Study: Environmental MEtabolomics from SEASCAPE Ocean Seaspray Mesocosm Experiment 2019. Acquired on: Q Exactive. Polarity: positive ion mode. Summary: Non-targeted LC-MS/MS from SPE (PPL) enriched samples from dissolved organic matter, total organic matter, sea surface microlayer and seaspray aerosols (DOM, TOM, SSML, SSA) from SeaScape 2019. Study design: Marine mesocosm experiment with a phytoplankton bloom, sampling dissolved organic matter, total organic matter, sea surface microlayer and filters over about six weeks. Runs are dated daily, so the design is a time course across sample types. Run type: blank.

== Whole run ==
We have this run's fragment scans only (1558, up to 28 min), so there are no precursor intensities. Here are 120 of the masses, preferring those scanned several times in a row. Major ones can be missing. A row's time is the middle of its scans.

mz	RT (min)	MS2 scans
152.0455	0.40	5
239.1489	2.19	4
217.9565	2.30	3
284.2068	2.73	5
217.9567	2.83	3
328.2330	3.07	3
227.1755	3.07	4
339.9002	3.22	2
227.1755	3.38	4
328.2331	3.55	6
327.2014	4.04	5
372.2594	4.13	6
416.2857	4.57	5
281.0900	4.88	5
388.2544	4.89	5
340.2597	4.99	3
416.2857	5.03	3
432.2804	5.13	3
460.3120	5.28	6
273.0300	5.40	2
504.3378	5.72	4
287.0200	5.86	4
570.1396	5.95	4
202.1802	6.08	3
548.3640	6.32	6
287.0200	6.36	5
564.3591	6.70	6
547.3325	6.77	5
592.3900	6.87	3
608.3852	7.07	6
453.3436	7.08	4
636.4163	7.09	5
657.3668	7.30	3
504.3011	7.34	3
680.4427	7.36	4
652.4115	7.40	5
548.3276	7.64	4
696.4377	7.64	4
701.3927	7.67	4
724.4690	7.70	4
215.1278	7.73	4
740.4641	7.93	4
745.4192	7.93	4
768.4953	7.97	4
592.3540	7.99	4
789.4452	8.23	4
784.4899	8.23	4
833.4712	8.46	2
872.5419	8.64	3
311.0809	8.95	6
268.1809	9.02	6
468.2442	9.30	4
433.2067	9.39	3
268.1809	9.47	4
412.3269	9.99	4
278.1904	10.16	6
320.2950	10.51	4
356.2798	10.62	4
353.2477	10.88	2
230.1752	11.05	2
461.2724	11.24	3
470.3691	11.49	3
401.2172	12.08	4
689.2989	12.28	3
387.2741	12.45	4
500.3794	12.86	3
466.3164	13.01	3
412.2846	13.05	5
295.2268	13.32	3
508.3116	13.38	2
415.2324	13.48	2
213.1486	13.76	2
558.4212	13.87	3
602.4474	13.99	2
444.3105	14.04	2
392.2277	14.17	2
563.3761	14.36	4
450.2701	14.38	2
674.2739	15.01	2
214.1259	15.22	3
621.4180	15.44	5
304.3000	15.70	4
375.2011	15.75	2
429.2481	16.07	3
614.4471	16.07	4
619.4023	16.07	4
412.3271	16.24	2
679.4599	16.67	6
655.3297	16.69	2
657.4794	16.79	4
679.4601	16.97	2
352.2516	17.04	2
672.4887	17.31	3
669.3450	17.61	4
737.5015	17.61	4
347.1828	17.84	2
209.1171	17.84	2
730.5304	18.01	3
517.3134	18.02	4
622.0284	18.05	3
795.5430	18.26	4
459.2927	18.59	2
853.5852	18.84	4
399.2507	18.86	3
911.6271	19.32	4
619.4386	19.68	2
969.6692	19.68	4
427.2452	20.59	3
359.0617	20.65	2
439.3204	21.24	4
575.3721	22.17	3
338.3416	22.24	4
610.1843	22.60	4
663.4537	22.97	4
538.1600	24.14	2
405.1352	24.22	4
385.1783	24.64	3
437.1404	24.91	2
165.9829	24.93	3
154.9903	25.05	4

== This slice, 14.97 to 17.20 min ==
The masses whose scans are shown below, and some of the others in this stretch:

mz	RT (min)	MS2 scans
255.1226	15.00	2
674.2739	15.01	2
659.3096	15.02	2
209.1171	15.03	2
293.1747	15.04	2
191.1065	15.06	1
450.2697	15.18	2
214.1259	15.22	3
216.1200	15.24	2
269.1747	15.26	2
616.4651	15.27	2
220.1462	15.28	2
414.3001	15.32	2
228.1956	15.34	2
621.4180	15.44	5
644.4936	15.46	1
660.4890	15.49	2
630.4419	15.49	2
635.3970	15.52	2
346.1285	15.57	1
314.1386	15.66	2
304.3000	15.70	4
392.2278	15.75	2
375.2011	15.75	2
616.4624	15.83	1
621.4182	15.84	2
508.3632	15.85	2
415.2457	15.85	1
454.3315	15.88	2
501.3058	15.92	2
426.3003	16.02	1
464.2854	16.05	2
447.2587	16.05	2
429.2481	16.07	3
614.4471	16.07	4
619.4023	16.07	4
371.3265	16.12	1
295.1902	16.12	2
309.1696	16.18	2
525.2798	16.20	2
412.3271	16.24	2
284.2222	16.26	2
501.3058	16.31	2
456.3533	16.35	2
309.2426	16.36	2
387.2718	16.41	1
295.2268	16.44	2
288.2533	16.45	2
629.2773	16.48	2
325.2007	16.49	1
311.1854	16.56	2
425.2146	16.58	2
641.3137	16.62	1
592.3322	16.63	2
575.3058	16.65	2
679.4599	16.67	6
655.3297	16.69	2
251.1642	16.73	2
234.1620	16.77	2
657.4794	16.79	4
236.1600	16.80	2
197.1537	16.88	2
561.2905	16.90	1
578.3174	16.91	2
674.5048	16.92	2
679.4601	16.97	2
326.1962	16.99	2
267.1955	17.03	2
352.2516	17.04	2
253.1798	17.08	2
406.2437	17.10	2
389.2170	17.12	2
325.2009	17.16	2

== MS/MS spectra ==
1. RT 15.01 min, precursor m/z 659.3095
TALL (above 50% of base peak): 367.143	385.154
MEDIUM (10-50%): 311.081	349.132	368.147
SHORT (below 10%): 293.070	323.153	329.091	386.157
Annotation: Formula candidates: C37H47N4O3S2+, score 0.11. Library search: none.

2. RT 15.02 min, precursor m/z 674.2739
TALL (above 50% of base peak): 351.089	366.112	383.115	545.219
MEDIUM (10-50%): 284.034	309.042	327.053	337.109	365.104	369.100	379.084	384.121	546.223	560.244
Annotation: Formula candidates: C27H45N3NaO15+, score 0.08. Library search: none.

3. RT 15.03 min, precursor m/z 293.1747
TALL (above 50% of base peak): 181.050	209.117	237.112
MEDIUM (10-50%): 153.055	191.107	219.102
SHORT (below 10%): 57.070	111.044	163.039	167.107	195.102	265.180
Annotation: Ion C17H25O4+, likely [M+H]+ of C17H24O4; structure open. Estimated probability 0.84.
Peak formulas, by exact mass: 57.070 C4H9+; 111.044 C6H7O2+; 153.055 C8H9O3+; 163.039 C9H7O3+; 167.107 C10H15O2+; 181.050 C9H9O4+; 191.107 C12H15O2+; 195.102 C11H15O3+; 209.117 C12H17O3+; 219.102 C13H15O3+; 237.112 C13H17O4+; 265.180 C16H25O3+

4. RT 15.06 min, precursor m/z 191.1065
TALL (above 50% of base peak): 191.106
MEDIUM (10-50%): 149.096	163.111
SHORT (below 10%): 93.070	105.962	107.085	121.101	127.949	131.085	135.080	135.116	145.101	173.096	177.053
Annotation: Ion formula C12H15O2+; adduct and structure open. Estimated probability 1.00.
Peak formulas, by exact mass: 93.070 C7H9+; 107.085 C8H11+; 121.101 C9H13+; 131.085 C10H11+; 135.080 C9H11O+; 135.116 C10H15+; 145.101 C11H13+; 149.096 C10H13O+; 163.111 C11H15O+; 173.096 C12H13O+; 191.106 C12H15O2+ (precursor)

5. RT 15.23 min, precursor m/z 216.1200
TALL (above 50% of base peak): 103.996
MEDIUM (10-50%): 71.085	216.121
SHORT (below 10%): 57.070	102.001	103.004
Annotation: Fragments with one fitting formula: 71.085 C5H11+, 57.070 C4H9+. Formula: undetermined. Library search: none.

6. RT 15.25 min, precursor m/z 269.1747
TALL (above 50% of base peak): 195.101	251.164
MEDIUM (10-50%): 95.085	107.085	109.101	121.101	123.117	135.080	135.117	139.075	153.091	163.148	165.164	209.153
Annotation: Ion formula C15H25O4+; adduct and structure open. Estimated probability 0.98.
Peak formulas, by exact mass: 95.085 C7H11+; 107.085 C8H11+; 109.101 C8H13+; 121.101 C9H13+; 123.117 C9H15+; 135.080 C9H11O+; 135.117 C10H15+; 139.075 C8H11O2+; 153.091 C9H13O2+; 163.148 C12H19+; 165.164 C12H21+; 195.101 C11H15O3+; 209.153 C13H21O2+; 251.164 C15H23O3+

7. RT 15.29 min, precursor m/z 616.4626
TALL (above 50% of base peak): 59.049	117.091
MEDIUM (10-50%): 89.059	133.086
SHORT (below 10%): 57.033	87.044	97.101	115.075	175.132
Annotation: [M+NH4]+ of C30H62O11, probably PPG (10), CC(O)COC(C)COC(C)COC(C)COC(C)COC(C)COC(C)COC(C)COC(C)COC(C)CO. Estimated probability 0.78.
Ranked candidates for C30H62O11 [M+NH4]+: PPG (10), CC(O)COC(C)COC(C)COC(C)COC(C)COC(C)COC(C)COC(C)COC(C)COC(C)CO: 78%; CC(O)COC(C)COC(C)COC(C)COC(C)COCC(C)OCC(C)OCC(C)OCC(C)OCC(C)O: 6%; something else: 16%
Peak formulas, by exact mass: 57.033 C3H5O+; 59.049 C3H7O+; 87.044 C4H7O2+; 89.059 C4H9O2+ (piece *COC(C)CO); 97.101 C7H13+; 115.075 C6H11O2+; 117.091 C6H13O2+; 133.086 C6H13O3+; 175.132 C9H19O3+

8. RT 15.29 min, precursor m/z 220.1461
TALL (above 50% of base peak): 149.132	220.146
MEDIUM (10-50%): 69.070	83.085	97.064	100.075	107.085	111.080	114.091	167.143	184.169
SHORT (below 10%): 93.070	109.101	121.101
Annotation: Best ion formula, uncertain: C11H23ClNO+. Estimated probability 0.78.
Peak formulas, by exact mass: 69.070 C5H9+; 83.085 C6H11+; 93.070 C7H9+; 97.064 C6H9O+; 100.075 C5H10NO+; 107.085 C8H11+; 109.101 C8H13+; 111.080 C7H11O+; 114.091 C6H12NO+; 184.169 C11H22NO+; 220.146 C11H23ClNO+ (precursor)

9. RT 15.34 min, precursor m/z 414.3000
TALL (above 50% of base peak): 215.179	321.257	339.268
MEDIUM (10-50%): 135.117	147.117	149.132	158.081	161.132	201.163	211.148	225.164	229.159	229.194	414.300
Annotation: Ion formula C26H40NO3+; adduct and structure open. Estimated probability 1.00.
Peak formulas, by exact mass: 135.117 C10H15+; 147.117 C11H15+; 149.132 C11H17+; 158.081 C7H12NO3+; 161.132 C12H17+; 201.163 C15H21+; 211.148 C16H19+; 215.179 C16H23+; 225.164 C17H21+; 229.159 C16H21O+; 229.194 C17H25+; 321.257 C24H33+; 339.268 C24H35O+; 414.300 C26H40NO3+ (precursor)

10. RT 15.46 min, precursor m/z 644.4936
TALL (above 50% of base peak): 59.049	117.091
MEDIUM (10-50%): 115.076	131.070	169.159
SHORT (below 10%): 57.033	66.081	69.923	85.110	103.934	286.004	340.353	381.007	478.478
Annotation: Tentatively CCOC(C)COC(C)COC(C)COC(C)COC(C)COC(C)COC(C)COC(C)COC(C)COC(C)CO (C32H66O11, [M+NH4]+). Estimated probability 0.60.
Ranked candidates for C32H66O11 [M+NH4]+: CCOC(C)COC(C)COC(C)COC(C)COC(C)COC(C)COC(C)COC(C)COC(C)COC(C)CO: 60%; something else: 40%
Peak formulas, by exact mass: 57.033 C3H5O+; 59.049 C3H7O+; 115.076 C6H11O2+; 117.091 C6H13O2+; 131.070 C6H11O3+; 169.159 C11H21O+

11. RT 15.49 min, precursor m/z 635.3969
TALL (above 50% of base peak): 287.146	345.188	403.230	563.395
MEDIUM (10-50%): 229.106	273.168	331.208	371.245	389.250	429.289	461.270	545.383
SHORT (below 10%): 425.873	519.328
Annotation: Ion C30H60NaO12+, likely [M+Na]+ of C30H60O12; structure open. This scan alone may not settle the call. Estimated probability 0.89.
Peak formulas, by exact mass: 273.168 C12H26NaO5+; 287.146 C12H24NaO6+; 345.188 C15H30NaO7+; 389.250 C18H38NaO7+; 403.230 C18H36NaO8+

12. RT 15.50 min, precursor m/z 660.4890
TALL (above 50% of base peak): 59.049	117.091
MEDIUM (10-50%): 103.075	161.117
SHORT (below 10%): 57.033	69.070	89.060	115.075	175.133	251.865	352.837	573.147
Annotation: Ion C32H70NO12+, likely [M+NH4]+ of C32H66O12; structure open. Estimated probability 0.84. Class: Organooxygen compounds.
Peak formulas, by exact mass: 57.033 C3H5O+; 59.049 C3H7O+; 69.070 C5H9+; 89.060 C4H9O2+; 103.075 C5H11O2+; 115.075 C6H11O2+; 117.091 C6H13O2+; 161.117 C8H17O3+; 175.133 C9H19O3+

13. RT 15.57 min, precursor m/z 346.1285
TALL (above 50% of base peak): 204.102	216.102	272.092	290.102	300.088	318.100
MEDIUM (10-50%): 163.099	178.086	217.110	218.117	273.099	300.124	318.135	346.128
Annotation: Ion formula C18H20NO6+; adduct and structure open. Estimated probability 0.99.
Peak formulas, by exact mass: 163.099 C10H13NO+•; 178.086 C10H12NO2+; 204.102 C12H14NO2+; 216.102 C13H14NO2+; 217.110 C13H15NO2+•; 218.117 C13H16NO2+; 272.092 C15H14NO4+; 273.099 C15H15NO4+•; 290.102 C15H16NO5+; 346.128 C18H20NO6+ (precursor)

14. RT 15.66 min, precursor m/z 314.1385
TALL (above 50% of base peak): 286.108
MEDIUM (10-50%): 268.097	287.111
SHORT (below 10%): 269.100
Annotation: [M+H]+ of C18H19NO4, probably Coumarin 314, CCOC(=O)c1cc2cc3c4c(c2oc1=O)CCCN4CCC3. Estimated probability 0.86.
Ranked candidates for C18H19NO4 [M+H]+: Coumarin 314, CCOC(=O)c1cc2cc3c4c(c2oc1=O)CCCN4CCC3: 86%; something else: 14%
Peak formulas, by exact mass: 268.097 C16H14NO3+; 286.108 C16H16NO4+

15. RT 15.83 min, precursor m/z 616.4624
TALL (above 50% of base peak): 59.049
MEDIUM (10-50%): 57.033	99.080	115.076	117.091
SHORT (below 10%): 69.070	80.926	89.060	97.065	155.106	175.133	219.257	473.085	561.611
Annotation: [M+NH4]+ of C30H62O11, probably PPG (10), CC(O)COC(C)COC(C)COC(C)COC(C)COC(C)COC(C)COC(C)COC(C)COC(C)CO. Estimated probability 0.84. Class: Organooxygen compounds.
Ranked candidates for C30H62O11 [M+NH4]+: PPG (10), CC(O)COC(C)COC(C)COC(C)COC(C)COC(C)COC(C)COC(C)COC(C)COC(C)CO: 84%; something else: 16%
Peak formulas, by exact mass: 57.033 C3H5O+; 59.049 C3H7O+; 69.070 C5H9+; 89.060 C4H9O2+ (piece *COC(C)CO); 97.065 C6H9O+; 99.080 C6H11O+; 115.076 C6H11O2+; 117.091 C6H13O2+; 155.106 C9H15O2+; 175.133 C9H19O3+

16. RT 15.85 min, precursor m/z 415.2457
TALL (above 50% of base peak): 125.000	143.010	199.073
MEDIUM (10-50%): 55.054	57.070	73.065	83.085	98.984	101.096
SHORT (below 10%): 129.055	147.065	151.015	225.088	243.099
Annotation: Ion C18H40O8P+, likely [M+H]+ of C18H39O8P; structure open. Estimated probability 0.98.
Ranked candidates for C18H39O8P [M+H]+: bis(2-butoxyethyl) 2-(3-hydroxybutoxy)ethyl phosphate, CCCCOCCOP(=O)(OCCOCCCC)OCCOCCC(C)O: 20%; bis(2-butoxyethyl) 2-(4-hydroxybutoxy)ethyl phosphate, CCCCOCCOP(=O)(OCCOCCCC)OCCOCCCCO: 11%; bis(2-butoxyethyl) 2-(2-hydroxybutoxy)ethyl phosphate, CCCCOCCOP(=O)(OCCOCCCC)OCCOCC(O)CC (in silico): 3%; bis(2-butoxyethyl) 2-(1-hydroxybutoxy)ethyl phosphate, CCCCOCCOP(=O)(OCCOCCCC)OCCOC(O)CCC: 3%; something else: 63%
Peak formulas, by exact mass: 55.054 C4H7+; 57.070 C4H9+; 73.065 C4H9O+; 83.085 C6H11+; 98.984 H4O4P+; 101.096 C6H13O+; 125.000 C2H6O4P+; 129.055 C6H9O3+; 143.010 C2H8O5P+; 147.065 C6H11O4+; 151.015 C4H8O4P+; 199.073 C6H16O5P+; 225.088 C8H18O5P+; 243.099 C8H20O6P+

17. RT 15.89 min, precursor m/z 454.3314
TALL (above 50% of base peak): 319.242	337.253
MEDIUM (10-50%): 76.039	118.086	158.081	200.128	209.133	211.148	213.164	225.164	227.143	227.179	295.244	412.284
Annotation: Ion C29H44NO3+, likely [M+H-2H2O]+ of C29H47NO5; structure open. Estimated probability 0.72.
Peak formulas, by exact mass: 76.039 C2H6NO2+; 118.086 C5H12NO2+; 158.081 C7H12NO3+; 200.128 C10H18NO3+; 209.133 C16H17+; 211.148 C16H19+; 213.164 C16H21+; 225.164 C17H21+; 227.143 C16H19O+; 227.179 C17H23+; 319.242 C24H31+; 337.253 C24H33O+; 412.284 C26H38NO3+

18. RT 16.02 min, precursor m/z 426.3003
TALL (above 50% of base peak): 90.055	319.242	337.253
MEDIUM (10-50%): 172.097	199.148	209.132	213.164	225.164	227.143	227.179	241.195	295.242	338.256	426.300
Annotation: Ion formula C27H40NO3+; adduct and structure open. Estimated probability 0.94.
Peak formulas, by exact mass: 90.055 C3H8NO2+; 172.097 C8H14NO3+; 199.148 C15H19+; 209.132 C16H17+; 213.164 C16H21+; 225.164 C17H21+; 227.143 C16H19O+; 227.179 C17H23+; 241.195 C18H25+; 295.242 C22H31+; 319.242 C24H31+; 337.253 C24H33O+; 426.300 C27H40NO3+ (precursor)

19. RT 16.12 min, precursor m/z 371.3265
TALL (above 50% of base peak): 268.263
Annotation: Ion formula C21H43N2O3+; adduct and structure open. Estimated probability 0.97.
Peak formulas, by exact mass: 268.263 C17H34NO+

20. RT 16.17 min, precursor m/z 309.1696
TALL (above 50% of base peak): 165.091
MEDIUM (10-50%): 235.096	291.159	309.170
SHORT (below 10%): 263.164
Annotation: Ion C17H25O5+, likely [M+H]+ of C17H24O5; structure open. Estimated probability 0.87.
Peak formulas, by exact mass: 165.091 C10H13O2+; 235.096 C13H15O4+; 263.164 C16H23O3+; 291.159 C17H23O4+; 309.170 C17H25O5+ (precursor)

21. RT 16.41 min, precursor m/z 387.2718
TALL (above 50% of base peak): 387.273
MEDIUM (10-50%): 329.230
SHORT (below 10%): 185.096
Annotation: Ion C19H40NaO6+, likely [M+Na]+ of C19H40O6; structure open. Another ion of the same compound would help confirm this. Estimated probability 0.91.
Peak formulas, by exact mass: 329.230 C16H34NaO5+; 387.273 C19H40NaO6+ (precursor)

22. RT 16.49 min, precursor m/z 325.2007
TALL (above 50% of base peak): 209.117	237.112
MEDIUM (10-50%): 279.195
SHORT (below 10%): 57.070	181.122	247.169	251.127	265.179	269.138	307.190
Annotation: Ion formula C18H29O5+; adduct and structure open. Estimated probability 0.97.
Peak formulas, by exact mass: 57.070 C4H9+; 181.122 C11H17O2+; 209.117 C12H17O3+; 237.112 C13H17O4+; 247.169 C16H23O2+; 251.127 C14H19O4+; 265.179 C16H25O3+; 269.138 C14H21O5+; 279.195 C17H27O3+; 307.190 C18H27O4+

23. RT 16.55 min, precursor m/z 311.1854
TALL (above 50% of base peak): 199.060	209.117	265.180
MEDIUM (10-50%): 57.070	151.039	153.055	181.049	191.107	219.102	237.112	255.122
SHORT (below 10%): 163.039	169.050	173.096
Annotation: Best ion formula, uncertain: C17H27O5+. Estimated probability 0.83.
Peak formulas, by exact mass: 57.070 C4H9+; 151.039 C8H7O3+; 153.055 C8H9O3+; 163.039 C9H7O3+; 169.050 C8H9O4+; 181.049 C9H9O4+; 191.107 C12H15O2+; 199.060 C9H11O5+; 209.117 C12H17O3+; 237.112 C13H17O4+; 255.122 C13H19O5+; 265.180 C16H25O3+

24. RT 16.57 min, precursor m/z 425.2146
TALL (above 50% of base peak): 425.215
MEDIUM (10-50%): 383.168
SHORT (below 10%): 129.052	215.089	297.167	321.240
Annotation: Ion C20H34NaO8+, likely [M+Na]+ of C20H34O8; structure open. Estimated probability 1.00.
Peak formulas, by exact mass: 129.052 C4H10NaO3+; 215.089 C8H16NaO5+; 297.167 C14H26NaO5+; 383.168 C17H28NaO8+; 425.215 C20H34NaO8+ (precursor)

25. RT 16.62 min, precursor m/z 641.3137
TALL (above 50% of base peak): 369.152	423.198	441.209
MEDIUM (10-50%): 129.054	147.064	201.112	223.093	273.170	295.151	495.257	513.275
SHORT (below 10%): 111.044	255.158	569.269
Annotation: Ion C30H50NaO13+, likely [M+Na]+ of C30H50O13; structure open. Estimated probability 0.92.
Peak formulas, by exact mass: 111.044 C6H7O2+; 129.054 C6H9O3+; 147.064 C6H11O4+; 201.112 C10H17O4+; 255.158 C14H23O4+; 273.170 C14H25O5+; 295.151 C14H24NaO5+; 369.152 C16H26NaO8+; 423.198 C20H32NaO8+; 441.209 C20H34NaO9+; 495.257 C24H40NaO9+

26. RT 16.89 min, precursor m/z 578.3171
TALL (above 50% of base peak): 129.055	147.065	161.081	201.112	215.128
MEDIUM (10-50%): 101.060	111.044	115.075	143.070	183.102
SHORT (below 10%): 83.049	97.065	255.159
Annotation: Ion C27H48NO12+, likely [M+NH4]+ of C27H44O12; structure open. Estimated probability 0.96.
Ranked candidates for C27H44O12 [M+NH4]+: COC(=O)CCCCC(=O)OCCCCOC(=O)CCCCC(=O)OCCCCOC(=O)CCCCC(=O)O (in silico): 15%; something else: 85%
Peak formulas, by exact mass: 83.049 C5H7O+; 97.065 C6H9O+; 101.060 C5H9O2+; 111.044 C6H7O2+; 115.075 C6H11O2+; 129.055 C6H9O3+; 143.070 C7H11O3+; 147.065 C6H11O4+; 161.081 C7H13O4+; 183.102 C10H15O3+; 201.112 C10H17O4+; 215.128 C11H19O4+; 255.159 C14H23O4+

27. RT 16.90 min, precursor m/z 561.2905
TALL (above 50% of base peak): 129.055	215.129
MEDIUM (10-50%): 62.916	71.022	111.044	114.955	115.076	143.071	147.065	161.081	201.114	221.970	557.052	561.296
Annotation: Ion formula C27H45O12+; adduct and structure open. Another ion of the same compound would help confirm this.

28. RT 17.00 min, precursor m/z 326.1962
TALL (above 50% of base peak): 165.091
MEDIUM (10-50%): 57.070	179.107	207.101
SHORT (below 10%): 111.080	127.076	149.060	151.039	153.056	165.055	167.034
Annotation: Ion formula C17H28NO5+; adduct and structure open. Estimated probability 0.92.
Peak formulas, by exact mass: 57.070 C4H9+; 111.080 C7H11O+; 127.076 C7H11O2+; 149.060 C9H9O2+; 151.039 C8H7O3+; 153.056 C8H9O3+; 165.055 C9H9O3+; 165.091 C10H13O2+; 167.034 C8H7O4+; 179.107 C11H15O2+; 207.101 C12H15O3+

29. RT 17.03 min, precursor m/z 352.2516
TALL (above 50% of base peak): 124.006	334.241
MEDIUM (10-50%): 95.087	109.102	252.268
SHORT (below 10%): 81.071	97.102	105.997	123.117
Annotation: Ion C17H38NO4S+, likely [M+H]+ of C17H37NO4S; structure open. Estimated probability 0.98.
Peak formulas, by exact mass: 123.117 C9H15+; 124.006 C2H6NO3S+; 252.268 C17H34N+; 334.241 C17H36NO3S+

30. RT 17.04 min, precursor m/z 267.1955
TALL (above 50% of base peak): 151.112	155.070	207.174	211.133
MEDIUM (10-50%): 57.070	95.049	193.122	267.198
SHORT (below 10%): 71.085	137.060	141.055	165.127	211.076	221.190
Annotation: Ion formula C16H27O3+; adduct and structure open. Estimated probability 1.00.
Peak formulas, by exact mass: 57.070 C4H9+; 71.085 C5H11+; 95.049 C6H7O+; 137.060 C8H9O2+; 141.055 C7H9O3+; 151.112 C10H15O+; 155.070 C8H11O3+; 165.127 C11H17O+; 193.122 C12H17O2+; 207.174 C14H23O+; 211.133 C12H19O3+; 221.190 C15H25O+; 267.198 C16H27O3+ (precursor)

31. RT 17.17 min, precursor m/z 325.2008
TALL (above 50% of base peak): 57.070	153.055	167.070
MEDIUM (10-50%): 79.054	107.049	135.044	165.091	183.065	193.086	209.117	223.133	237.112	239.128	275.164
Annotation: Ion formula C18H29O5+; adduct and structure open. Estimated probability 0.99.
Peak formulas, by exact mass: 57.070 C4H9+; 79.054 C6H7+; 107.049 C7H7O+; 135.044 C8H7O2+; 153.055 C8H9O3+; 165.091 C10H13O2+; 167.070 C9H11O3+; 183.065 C9H11O4+; 193.086 C11H13O3+; 209.117 C12H17O3+; 223.133 C13H19O3+; 237.112 C13H17O4+; 239.128 C13H19O4+; 275.164 C17H23O3+

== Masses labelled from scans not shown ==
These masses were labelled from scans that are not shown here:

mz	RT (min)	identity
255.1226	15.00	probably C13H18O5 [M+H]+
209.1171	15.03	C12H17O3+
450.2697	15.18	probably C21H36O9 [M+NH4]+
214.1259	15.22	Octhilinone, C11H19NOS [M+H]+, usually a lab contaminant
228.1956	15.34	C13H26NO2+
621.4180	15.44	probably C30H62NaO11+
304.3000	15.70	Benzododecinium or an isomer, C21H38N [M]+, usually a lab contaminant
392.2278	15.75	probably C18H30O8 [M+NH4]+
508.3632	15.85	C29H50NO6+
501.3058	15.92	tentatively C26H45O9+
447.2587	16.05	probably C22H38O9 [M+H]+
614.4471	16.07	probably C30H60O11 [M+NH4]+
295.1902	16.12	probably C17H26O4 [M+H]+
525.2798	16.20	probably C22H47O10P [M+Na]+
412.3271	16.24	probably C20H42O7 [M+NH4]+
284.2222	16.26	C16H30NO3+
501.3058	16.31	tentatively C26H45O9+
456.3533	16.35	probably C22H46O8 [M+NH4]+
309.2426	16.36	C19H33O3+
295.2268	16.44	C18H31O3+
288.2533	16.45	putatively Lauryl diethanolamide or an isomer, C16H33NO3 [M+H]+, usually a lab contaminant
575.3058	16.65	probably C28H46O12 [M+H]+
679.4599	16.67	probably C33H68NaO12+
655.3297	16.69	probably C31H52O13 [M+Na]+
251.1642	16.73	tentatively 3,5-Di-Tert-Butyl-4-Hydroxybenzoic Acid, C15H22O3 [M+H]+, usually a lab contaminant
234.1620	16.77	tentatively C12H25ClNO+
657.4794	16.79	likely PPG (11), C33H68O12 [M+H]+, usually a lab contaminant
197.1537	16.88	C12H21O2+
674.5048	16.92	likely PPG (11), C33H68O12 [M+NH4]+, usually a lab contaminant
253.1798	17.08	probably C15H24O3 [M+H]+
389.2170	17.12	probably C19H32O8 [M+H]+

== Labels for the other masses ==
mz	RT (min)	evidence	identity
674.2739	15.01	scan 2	no label
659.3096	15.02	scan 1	no label
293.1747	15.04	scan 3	probably C17H24O4 [M+H]+
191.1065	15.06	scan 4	C12H15O2+
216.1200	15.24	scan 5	no label
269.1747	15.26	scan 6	C15H25O4+
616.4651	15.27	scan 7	likely PPG (10), C30H62O11 [M+NH4]+, usually a lab contaminant
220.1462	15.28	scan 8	tentatively C11H23ClNO+
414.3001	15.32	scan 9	C26H40NO3+
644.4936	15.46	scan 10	tentatively CCOC(C)COC(C)COC(C)COC(C)COC(C)COC(C)COC(C)COC(C)COC(C)COC(C)CO, C32H66O11 [M+NH4]+, usually a lab contaminant
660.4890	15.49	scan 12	probably C32H66O12 [M+NH4]+
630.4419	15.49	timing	probably [M+NH4]+ of the molecule that gives 635.3970 (C30H60O12)
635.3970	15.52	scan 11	probably C30H60O12 [M+Na]+
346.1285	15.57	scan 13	C18H20NO6+
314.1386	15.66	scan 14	likely Coumarin 314, C18H19NO4 [M+H]+, usually a lab contaminant
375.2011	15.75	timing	probably [M+H]+ of the molecule that gives 392.2278 (C18H30O8)
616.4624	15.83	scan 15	likely PPG (10), C30H62O11 [M+NH4]+, usually a lab contaminant
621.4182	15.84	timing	probably [M+Na]+ of the molecule that gives 616.4624 (likely PPG (10)), usually a lab contaminant
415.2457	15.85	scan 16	probably C18H39O8P [M+H]+
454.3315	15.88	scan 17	probably C29H47NO5 [M+H-2H2O]+
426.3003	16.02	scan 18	C27H40NO3+
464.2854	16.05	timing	probably [M+NH4]+ of the molecule that gives 447.2587 (C22H38O9)
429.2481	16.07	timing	probably [M+H-H2O]+ of the molecule that gives 447.2587 (C22H38O9)
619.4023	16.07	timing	probably [M+Na]+ of the molecule that gives 614.4471 (C30H60O11)
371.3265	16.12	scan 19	C21H43N2O3+
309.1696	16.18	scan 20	probably C17H24O5 [M+H]+
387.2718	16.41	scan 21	probably C19H40O6 [M+Na]+
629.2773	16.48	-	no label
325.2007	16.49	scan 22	C18H29O5+
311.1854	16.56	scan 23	tentatively C17H27O5+
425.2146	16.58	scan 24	probably C20H34O8 [M+Na]+
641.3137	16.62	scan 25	probably C30H50O13 [M+Na]+
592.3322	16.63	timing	probably [M+NH4]+ of the molecule that gives 575.3058 (C28H46O12)
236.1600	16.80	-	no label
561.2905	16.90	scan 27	probably C27H45O12+
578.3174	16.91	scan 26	probably C27H44O12 [M+NH4]+
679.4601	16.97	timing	probably [M+Na]+ of the molecule that gives 674.5048 (likely PPG (11)), usually a lab contaminant
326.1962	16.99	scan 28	C17H28NO5+
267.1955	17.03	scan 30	C16H27O3+
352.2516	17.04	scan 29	probably C17H37NO4S [M+H]+
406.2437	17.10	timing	probably [M+NH4]+ of the molecule that gives 389.2170 (C19H32O8)
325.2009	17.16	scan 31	C18H29O5+

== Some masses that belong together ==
- At 15.52 min, 2 masses probably come from one molecule, C30H60O12: 635.3970 [M+Na]+ and 630.4419 [M+NH4]+.
- At 15.75 min, 2 masses probably come from one molecule, C18H30O8: 392.2278 [M+NH4]+ and 375.2011 [M+H]+.
- At 15.83 min, 2 masses probably come from one molecule, likely PPG (10) (C30H62O11), usually a lab contaminant: 616.4624 [M+NH4]+ and 621.4182 [M+Na]+.
- At 16.05 min, 3 masses probably come from one molecule, C22H38O9: 447.2587 [M+H]+, 464.2854 [M+NH4]+ and 429.2481 [M+H-H2O]+.
- At 16.07 min, 2 masses probably come from one molecule, C30H60O11: 614.4471 [M+NH4]+ and 619.4023 [M+Na]+.
- At 16.65 min, 2 masses probably come from one molecule, C28H46O12: 575.3058 [M+H]+ and 592.3322 [M+NH4]+.
- At 16.92 min, 2 masses probably come from one molecule, likely PPG (11) (C33H68O12), usually a lab contaminant: 674.5048 [M+NH4]+ and 679.4601 [M+Na]+.
- At 17.12 min, 2 masses probably come from one molecule, C19H32O8: 389.2170 [M+H]+ and 406.2437 [M+NH4]+.